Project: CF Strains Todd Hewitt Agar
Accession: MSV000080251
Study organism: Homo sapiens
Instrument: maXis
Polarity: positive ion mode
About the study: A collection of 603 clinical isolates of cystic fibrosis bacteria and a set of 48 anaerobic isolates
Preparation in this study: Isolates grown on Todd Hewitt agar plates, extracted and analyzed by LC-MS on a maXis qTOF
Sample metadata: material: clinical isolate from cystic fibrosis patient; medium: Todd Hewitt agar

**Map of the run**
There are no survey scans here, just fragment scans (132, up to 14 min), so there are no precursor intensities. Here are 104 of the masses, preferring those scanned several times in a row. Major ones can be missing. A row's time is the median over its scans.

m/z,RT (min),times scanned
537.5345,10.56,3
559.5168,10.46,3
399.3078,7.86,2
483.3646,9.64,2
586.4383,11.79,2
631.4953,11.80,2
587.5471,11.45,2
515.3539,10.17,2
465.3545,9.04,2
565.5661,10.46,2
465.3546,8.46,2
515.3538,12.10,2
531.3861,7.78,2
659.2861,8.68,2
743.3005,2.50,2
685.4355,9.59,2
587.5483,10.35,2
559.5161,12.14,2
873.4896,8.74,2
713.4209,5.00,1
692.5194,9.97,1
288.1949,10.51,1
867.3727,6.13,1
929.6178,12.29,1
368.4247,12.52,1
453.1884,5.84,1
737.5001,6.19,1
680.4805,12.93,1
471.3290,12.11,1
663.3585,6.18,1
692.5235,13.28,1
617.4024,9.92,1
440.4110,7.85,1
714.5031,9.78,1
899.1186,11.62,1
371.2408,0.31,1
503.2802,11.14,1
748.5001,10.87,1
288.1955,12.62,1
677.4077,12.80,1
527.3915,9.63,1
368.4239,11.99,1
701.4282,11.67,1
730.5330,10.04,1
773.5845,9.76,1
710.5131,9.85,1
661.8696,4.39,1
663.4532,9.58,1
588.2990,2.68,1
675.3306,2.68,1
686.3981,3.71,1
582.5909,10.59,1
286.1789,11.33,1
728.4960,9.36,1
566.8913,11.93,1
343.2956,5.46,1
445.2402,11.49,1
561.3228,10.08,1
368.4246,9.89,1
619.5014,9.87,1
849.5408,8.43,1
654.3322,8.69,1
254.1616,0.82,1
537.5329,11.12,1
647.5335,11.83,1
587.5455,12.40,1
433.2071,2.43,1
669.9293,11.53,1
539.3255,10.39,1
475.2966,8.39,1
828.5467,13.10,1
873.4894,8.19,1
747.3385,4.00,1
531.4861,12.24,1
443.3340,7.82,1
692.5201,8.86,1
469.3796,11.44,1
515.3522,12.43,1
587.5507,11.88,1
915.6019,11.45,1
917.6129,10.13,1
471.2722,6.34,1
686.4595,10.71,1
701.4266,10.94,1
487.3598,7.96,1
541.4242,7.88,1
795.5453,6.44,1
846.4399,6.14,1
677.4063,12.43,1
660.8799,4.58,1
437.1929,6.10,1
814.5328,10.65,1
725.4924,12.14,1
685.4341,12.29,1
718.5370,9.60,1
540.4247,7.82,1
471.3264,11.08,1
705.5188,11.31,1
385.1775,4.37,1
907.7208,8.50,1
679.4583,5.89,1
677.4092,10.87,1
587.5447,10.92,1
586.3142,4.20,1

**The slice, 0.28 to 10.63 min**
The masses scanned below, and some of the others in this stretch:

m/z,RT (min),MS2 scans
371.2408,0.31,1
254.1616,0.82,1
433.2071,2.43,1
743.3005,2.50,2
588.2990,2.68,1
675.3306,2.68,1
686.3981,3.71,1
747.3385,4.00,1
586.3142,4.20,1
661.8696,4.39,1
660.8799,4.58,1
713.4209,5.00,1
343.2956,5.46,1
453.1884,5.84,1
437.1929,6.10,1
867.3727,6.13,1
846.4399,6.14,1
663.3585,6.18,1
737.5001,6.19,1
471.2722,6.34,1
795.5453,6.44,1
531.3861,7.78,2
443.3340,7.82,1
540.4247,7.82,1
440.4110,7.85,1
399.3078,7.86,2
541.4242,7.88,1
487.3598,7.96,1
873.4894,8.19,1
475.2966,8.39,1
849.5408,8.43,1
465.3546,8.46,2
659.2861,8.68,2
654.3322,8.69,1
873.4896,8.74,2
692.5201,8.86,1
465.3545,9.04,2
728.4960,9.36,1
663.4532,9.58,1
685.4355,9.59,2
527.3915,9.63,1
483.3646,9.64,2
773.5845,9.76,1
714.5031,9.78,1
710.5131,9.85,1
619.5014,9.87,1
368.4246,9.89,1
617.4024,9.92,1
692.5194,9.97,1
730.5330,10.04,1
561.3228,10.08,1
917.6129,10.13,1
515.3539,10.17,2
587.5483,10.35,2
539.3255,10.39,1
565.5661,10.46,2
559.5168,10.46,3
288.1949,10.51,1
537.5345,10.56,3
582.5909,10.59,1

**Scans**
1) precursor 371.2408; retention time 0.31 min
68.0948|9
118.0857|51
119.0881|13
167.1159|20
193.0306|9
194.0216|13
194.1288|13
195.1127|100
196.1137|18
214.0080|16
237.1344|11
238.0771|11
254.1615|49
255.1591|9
Fragments with one fitting formula: 118.0857 C5H12NO2+. No confident formula. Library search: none.

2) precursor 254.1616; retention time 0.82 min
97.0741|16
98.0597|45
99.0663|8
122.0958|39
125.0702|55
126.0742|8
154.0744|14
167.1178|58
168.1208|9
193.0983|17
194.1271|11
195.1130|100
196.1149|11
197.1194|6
Tentatively Verpacamide A, NC(N)=NCCCC1NC(=O)C2CCCN2C1=O or a related isomer (C11H19N5O2, [M+H]+). Likely class: Carboxylic acids and derivatives.
Peaks: 195.1130: C10H15N2O2+ loss of CH5N3; 194.1271: C10H16N3O+ loss of CH4N2O; 167.1178: C9H15N2O+ loss of C2H5N3O; 125.0702: C6H9N2O+; 122.0958: C8H12N+; 98.0597: C5H8NO+

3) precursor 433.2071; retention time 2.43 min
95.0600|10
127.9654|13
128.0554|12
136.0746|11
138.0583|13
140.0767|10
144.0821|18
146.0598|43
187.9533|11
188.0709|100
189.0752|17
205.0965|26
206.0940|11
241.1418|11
C21H29N4O6+; most likely C21H28N4O6 as [M+H]+. No structure assigned. A better scan would help confirm this.
Candidates for C21H28N4O6 [M+H]+, with the chance of each: CC(C)C(NC(=O)C(N)CCC(=O)O)C(=O)NC(Cc1c[nH]c2ccccc12)C(=O)O: 0.04; CC(C)(C)OC(=O)NC(CCC(=O)NC(Cc1c[nH]c2ccccc12)C(=O)O)C(N)=O: 0.04; CC(C)C(NC(=O)C(N)CCC(=O)NC(Cc1c[nH]c2ccccc12)C(=O)O)C(=O)O (in silico): 0.03; CC(C)C(N)C(=O)NC(CCC(=O)O)C(=O)NC(Cc1c[nH]c2ccccc12)C(=O)O: 0.03; not listed: 0.86
Peaks: 241.1418: C13H21O4+; 206.0940: C15H12N+; 205.0965: C11H13N2O2+; 188.0709: C11H10NO2+; 146.0598: C9H8NO+; 136.0746: C8H10NO+; 95.0600: C5H7N2+

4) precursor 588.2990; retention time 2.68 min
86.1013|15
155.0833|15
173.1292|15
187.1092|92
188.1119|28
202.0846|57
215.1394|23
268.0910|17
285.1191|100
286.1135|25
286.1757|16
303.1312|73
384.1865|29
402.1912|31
C24H42N7O10+; most likely C24H41N7O10 as [M+H]+. No structure assigned. Likely class: Carboxylic acids and derivatives. A better scan would help confirm this.
Peaks: 215.1394: C10H19N2O3+; 173.1292: C8H17N2O2+

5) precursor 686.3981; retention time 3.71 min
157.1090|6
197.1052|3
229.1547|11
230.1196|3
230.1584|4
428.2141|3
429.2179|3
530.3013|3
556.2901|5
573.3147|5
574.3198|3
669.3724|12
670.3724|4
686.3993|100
Tentatively CCC(C)C(NC(=O)C1CCCN1C(=O)C(Cc1ccccc1)NC(=O)C1CCCN1C(=O)CNC(=O)C(N)CCCNC(=N)N)C(=O)O or a related isomer (C33H51N9O7, [M+H]+). Likely class: Polypeptides.
Peaks: 686.3993: C33H52N9O7+ (precursor); 669.3724: C33H49N8O7+ loss of NH3; 429.2179: C16H29N8O6+; 229.1547: C11H21N2O3+; 197.1052: C13H13N2+

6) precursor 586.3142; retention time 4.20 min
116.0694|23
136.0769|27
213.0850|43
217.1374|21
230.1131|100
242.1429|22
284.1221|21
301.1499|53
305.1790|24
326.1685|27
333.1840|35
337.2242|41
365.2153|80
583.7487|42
Fragments with one fitting formula: 116.0694 C5H10NO2+. No confident formula. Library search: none.

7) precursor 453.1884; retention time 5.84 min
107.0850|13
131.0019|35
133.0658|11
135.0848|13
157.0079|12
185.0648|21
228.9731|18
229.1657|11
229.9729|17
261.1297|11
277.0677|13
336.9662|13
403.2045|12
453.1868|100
Tentative composition C24H30NaO7+. Another ion of the same compound would help confirm this.

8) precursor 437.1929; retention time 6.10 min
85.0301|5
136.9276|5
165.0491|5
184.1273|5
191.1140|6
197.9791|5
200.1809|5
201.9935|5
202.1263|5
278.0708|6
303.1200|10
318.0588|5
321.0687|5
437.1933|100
The ion is C24H30NaO6+. Another ion of the same compound would help confirm this.

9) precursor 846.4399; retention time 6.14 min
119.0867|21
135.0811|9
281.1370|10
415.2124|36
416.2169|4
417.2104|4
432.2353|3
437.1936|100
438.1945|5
Tentative composition C48H64NO12+. Another ion of the same compound would help confirm this.
Peaks: 437.1936: C26H29O6+; 281.1370: C15H21O5+; 135.0811: C9H11O+

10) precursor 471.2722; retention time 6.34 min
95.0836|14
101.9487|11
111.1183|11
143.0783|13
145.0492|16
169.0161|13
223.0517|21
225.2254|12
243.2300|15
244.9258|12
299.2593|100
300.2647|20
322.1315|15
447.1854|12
Likely the lipid LPG 15:0 (C21H43O9P, [M+H]+).

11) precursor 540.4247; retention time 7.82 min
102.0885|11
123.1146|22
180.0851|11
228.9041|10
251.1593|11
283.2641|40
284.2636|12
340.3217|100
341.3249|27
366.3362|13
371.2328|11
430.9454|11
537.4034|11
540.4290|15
Tentative composition C31H58NO6+.
Peaks: 540.4290: C31H58NO6+ (precursor); 366.3362: C23H44NO2+; 340.3217: C21H42NO2+; 283.2641: C18H35O2+; 180.0851: C6H14NO5+

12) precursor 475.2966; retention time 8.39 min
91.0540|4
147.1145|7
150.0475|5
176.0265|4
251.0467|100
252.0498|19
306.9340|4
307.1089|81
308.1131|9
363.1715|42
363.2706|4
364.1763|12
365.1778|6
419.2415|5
[M+H]+ of C28H43O4P; best candidate, uncertain: bis(2,4-ditert-butylphenyl) hydrogen phosphate, CC(C)(C)c1ccc(OP(=O)(O)Oc2ccc(C(C)(C)C)cc2C(C)(C)C)c(C(C)(C)C)c1. Likely class: Organic phosphoric acids and derivatives.
Candidates for C28H43O4P [M+H]+, with the chance of each: bis(2,4-ditert-butylphenyl) hydrogen phosphate, CC(C)(C)c1ccc(OP(=O)(O)Oc2ccc(C(C)(C)C)cc2C(C)(C)C)c(C(C)(C)C)c1: 0.67; not listed: 0.33
Peaks: 363.1715: C20H28O4P+; 307.1089: C16H20O4P+; 91.0540: C7H7+

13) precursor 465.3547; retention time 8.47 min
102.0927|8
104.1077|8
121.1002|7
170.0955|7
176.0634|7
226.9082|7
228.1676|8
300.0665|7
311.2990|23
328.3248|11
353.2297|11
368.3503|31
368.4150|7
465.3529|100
Fragments with one fitting formula: 104.1077 C5H14NO+. No confident formula. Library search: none.

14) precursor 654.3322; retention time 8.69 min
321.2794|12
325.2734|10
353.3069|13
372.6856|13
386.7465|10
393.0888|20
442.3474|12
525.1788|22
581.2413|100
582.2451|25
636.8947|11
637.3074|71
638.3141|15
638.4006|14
Tentative composition C33H54NO8P2+. This spectrum alone may not be enough to confirm it.
Candidates for C33H50O8P2 [M+NH4]+, with the chance of each: CC(C)(C)c1ccc(OP2(=O)OCC3(CO2)COP(=O)(Oc2ccc(C(C)(C)C)cc2C(C)(C)C)OC3)c(C(C)(C)C)c1: 0.30; not listed: 0.70
Peaks: 637.3074: C33H51O8P2+ loss of NH3; 581.2413: C29H43O8P2+ loss of C4H11N; 525.1788: C25H35O8P2+; 325.2734: C20H37O3+; 321.2794: C21H37O2+

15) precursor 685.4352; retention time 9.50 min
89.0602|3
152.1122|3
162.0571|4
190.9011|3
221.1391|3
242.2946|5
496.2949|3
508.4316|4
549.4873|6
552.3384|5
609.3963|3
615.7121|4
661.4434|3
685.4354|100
The ion is C42H63NaO4P+. Another ion of the same compound would help confirm this.

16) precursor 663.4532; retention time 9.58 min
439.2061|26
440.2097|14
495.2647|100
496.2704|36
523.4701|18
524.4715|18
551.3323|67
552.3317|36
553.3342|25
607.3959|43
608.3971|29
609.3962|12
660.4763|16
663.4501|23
[M+H]+ of C42H63O4P; best candidate, uncertain: Tris(2,4-di-tert-butylphenyl)phosphate, CC(C)(C)c1ccc(OP(=O)(Oc2ccc(C(C)(C)C)cc2C(C)(C)C)Oc2ccc(C(C)(C)C)cc2C(C)(C)C)c(C(C)(C)C)c1.

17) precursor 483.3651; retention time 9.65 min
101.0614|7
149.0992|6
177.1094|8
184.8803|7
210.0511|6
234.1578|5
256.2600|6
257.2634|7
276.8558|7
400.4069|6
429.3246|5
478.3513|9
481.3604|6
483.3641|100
Tentative composition C26H52NaO6+. Another ion of the same compound would help confirm this.

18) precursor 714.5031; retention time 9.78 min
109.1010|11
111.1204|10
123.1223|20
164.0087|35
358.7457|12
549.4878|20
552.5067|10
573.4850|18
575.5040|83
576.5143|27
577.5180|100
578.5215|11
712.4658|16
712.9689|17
Tentative composition C39H73NO8P+. A better scan would help confirm this.
Peaks: 577.5180: C37H69O4+; 575.5040: C37H67O4+; 573.4850: C37H65O4+; 549.4878: C35H65O4+; 109.1010: C8H13+

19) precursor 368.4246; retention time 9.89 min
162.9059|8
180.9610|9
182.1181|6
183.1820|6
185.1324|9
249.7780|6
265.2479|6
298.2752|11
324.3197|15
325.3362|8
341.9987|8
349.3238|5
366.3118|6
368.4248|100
Tentative composition C25H54N+. A better scan would help confirm this.

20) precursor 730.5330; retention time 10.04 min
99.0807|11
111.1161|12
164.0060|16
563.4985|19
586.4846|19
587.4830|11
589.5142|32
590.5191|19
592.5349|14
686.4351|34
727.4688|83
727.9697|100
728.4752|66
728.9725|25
Tentative composition C40H77NO8P+. A better scan would help confirm this. Some main peaks are unassigned, so the spectrum may be mixed.

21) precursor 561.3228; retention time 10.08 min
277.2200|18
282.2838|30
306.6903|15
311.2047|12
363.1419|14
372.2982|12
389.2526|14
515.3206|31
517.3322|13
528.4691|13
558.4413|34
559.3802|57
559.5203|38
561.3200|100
Losses from the precursor: CO2 to 517.3322. No confident formula. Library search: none.

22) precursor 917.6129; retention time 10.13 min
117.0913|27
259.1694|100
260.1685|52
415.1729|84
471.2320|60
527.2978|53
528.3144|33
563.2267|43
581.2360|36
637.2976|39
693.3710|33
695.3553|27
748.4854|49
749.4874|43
[M+H]+ of C56H84O10; best candidate, uncertain: CC(C)(C)c1cc(CCC(=O)OCC(CO)(COC(=O)CCc2cc(C(C)(C)C)c(O)c(C(C)(C)C)c2)COC(=O)CCc2cc(C(C)(C)C)c(O)c(C(C)(C)C)c2)cc(C(C)(C)C)c1O. A better scan would help confirm this.
Candidates for C56H84O10 [M+H]+, with the chance of each: CC(C)(C)c1cc(CCC(=O)OCC(CO)(COC(=O)CCc2cc(C(C)(C)C)c(O)c(C(C)(C)C)c2)COC(=O)CCc2cc(C(C)(C)C)c(O)c(C(C)(C)C)c2)cc(C(C)(C)C)c1O: 0.68; not listed: 0.32
Peaks: 637.2976: C36H45O10+; 581.2360: C32H37O10+; 563.2267: C32H35O9+; 527.2978: C31H43O7+; 471.2320: C34H31O2+; 415.1729: C23H27O7+; 259.1694: C17H23O2+; 117.0913: C6H13O2+

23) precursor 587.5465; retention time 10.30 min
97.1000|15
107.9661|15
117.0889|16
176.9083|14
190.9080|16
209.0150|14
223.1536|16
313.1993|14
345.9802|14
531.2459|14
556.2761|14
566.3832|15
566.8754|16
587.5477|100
Tentative composition C36H72N2NaO2+. Another ion of the same compound would help confirm this. Some main peaks are unassigned, so the spectrum may be mixed.

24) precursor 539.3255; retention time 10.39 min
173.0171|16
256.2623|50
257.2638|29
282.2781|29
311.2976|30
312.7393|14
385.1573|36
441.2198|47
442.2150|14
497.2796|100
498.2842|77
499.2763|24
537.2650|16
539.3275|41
The ion is C31H49NaO4P+. Another ion of the same compound would help confirm this.

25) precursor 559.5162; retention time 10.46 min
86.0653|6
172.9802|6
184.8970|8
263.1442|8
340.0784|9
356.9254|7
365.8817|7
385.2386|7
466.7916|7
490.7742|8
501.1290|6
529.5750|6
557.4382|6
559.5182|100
Tentative composition C34H68N2NaO2+. Another ion of the same compound would help confirm this.

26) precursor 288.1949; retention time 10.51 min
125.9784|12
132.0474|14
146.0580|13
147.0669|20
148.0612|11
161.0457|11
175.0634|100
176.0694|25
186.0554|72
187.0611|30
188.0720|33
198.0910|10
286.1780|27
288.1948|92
Tentative composition C18H26NO2+.

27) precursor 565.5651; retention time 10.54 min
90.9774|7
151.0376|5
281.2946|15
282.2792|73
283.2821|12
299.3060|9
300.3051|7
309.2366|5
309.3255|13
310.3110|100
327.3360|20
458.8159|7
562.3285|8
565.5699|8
Tentative composition C36H73N2O2+.
Candidates for C36H72N2O2 [M+H]+, with the chance of each: N-[2-(hexadecanoylamino)ethyl]octadecanamide, CCCCCCCCCCCCCCCCCC(=O)NCCNC(=O)CCCCCCCCCCCCCCC: 0.29; N-[4-(hexadecanoylamino)butyl]hexadecanamide, CCCCCCCCCCCCCCCC(=O)NCCCCNC(=O)CCCCCCCCCCCCCCC: 0.16; not listed: 0.55
Peaks: 565.5699: C36H73N2O2+ (precursor); 327.3360: C20H43N2O+; 310.3110: C20H40NO+; 309.3255: C20H41N2+; 299.3060: C18H39N2O+; 282.2792: C18H36NO+; 281.2946: C18H37N2+

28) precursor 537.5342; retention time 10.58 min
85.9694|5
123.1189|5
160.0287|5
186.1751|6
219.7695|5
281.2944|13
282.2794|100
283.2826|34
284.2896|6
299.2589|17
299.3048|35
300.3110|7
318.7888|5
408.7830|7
C34H69N2O2+; most likely C34H68N2O2 as [M+H]+. No structure assigned. Likely class: Fatty Acyls.
Candidates for C34H68N2O2 [M+H]+, with the chance of each: N-[2-(hexadecanoylamino)ethyl]hexadecanamide, CCCCCCCCCCCCCCCC(=O)NCCNC(=O)CCCCCCCCCCCCCCC: 0.21; 2-hexyl-N-[2-(2-hexyldecanoylamino)ethyl]decanamide, CCCCCCCCC(CCCCCC)C(=O)NCCNC(=O)C(CCCCCC)CCCCCCCC: 0.04; not listed: 0.75
Peaks: 299.3048: C18H39N2O+; 282.2794: C18H36NO+; 281.2944: C18H37N2+

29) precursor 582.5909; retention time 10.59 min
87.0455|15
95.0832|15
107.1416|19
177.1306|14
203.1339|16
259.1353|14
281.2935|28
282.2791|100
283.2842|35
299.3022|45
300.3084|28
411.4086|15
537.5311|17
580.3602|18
The ion is C36H76N3O2+. Another ion of the same compound would help confirm this.

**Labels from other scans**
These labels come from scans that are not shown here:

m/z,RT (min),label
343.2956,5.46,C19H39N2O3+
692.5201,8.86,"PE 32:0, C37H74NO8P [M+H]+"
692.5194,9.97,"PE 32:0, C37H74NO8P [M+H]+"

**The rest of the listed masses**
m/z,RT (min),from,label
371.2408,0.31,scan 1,not assigned
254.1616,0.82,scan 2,"tentatively Verpacamide A or an isomer, C11H19N5O2 [M+H]+"
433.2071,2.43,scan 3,probably C21H28N4O6 [M+H]+
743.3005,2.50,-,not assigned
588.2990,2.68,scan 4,probably C24H41N7O10 [M+H]+
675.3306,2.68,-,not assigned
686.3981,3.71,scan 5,"tentatively CCC(C)C(NC(=O)C1CCCN1C(=O)C(Cc1ccccc1)NC(=O)C1CCCN1C(=O)CNC(=O)C(N)CCCNC(=N)N)C(=O)O or an isomer, C33H51N9O7 [M+H]+"
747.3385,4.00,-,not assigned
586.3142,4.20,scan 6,not assigned
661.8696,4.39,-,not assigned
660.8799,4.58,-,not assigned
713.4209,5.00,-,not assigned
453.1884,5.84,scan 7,tentatively C24H30NaO7+
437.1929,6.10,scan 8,probably C24H30NaO6+
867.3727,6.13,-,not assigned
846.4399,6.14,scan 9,tentatively C48H64NO12+
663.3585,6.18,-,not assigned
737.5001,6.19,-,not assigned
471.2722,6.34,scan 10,"likely LPG 15:0, C21H43O9P [M+H]+"
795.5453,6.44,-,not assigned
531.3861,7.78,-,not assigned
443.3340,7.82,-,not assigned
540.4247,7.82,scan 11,tentatively C31H58NO6+
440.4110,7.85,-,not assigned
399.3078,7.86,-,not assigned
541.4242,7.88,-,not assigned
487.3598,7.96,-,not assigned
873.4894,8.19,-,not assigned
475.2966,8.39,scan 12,"tentatively bis(2,4-ditert-butylphenyl) hydrogen phosphate, C28H43O4P [M+H]+, usually a lab contaminant"
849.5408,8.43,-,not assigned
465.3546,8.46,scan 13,not assigned
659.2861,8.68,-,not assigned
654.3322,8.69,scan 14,tentatively C33H54NO8P2+
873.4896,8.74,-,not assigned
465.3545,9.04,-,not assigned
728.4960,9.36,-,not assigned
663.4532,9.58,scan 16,"tentatively Tris(2,4-di-tert-butylphenyl)phosphate, C42H63O4P [M+H]+, usually a lab contaminant"
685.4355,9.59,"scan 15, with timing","probably [M+Na]+ of the molecule that gives 663.4532 (tentatively Tris(2,4-di-tert-butylphenyl)phosphate), usually a lab contaminant"
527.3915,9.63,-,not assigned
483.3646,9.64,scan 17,tentatively C26H52NaO6+
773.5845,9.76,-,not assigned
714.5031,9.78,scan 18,tentatively C39H73NO8P+
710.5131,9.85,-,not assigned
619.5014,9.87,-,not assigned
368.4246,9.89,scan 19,tentatively C25H54N+
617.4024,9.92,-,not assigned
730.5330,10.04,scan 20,tentatively C40H77NO8P+ (the spectrum may be mixed)
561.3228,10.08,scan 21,not assigned
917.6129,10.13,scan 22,"tentatively CC(C)(C)c1cc(CCC(=O)OCC(CO)(COC(=O)CCc2cc(C(C)(C)C)c(O)c(C(C)(C)C)c2)COC(=O)CCc2cc(C(C)(C)C)c(O)c(C(C)(C)C)c2)cc(C(C)(C)C)c1O, C56H84O10 [M+H]+, usually a lab contaminant"
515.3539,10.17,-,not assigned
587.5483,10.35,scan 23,tentatively C36H72N2NaO2+ (the spectrum may be mixed)
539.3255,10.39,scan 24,probably C31H49NaO4P+
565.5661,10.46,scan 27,tentatively C36H73N2O2+
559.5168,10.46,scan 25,tentatively C34H68N2NaO2+
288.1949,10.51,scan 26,tentatively C18H26NO2+
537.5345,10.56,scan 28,probably C34H68N2O2 [M+H]+
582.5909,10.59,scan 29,probably C36H76N3O2+

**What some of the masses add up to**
- At 9.58 min, 2 masses probably come from one molecule, tentatively Tris(2,4-di-tert-butylphenyl)phosphate (C42H63O4P), usually a lab contaminant: 663.4532 [M+H]+ and 685.4355 [M+Na]+.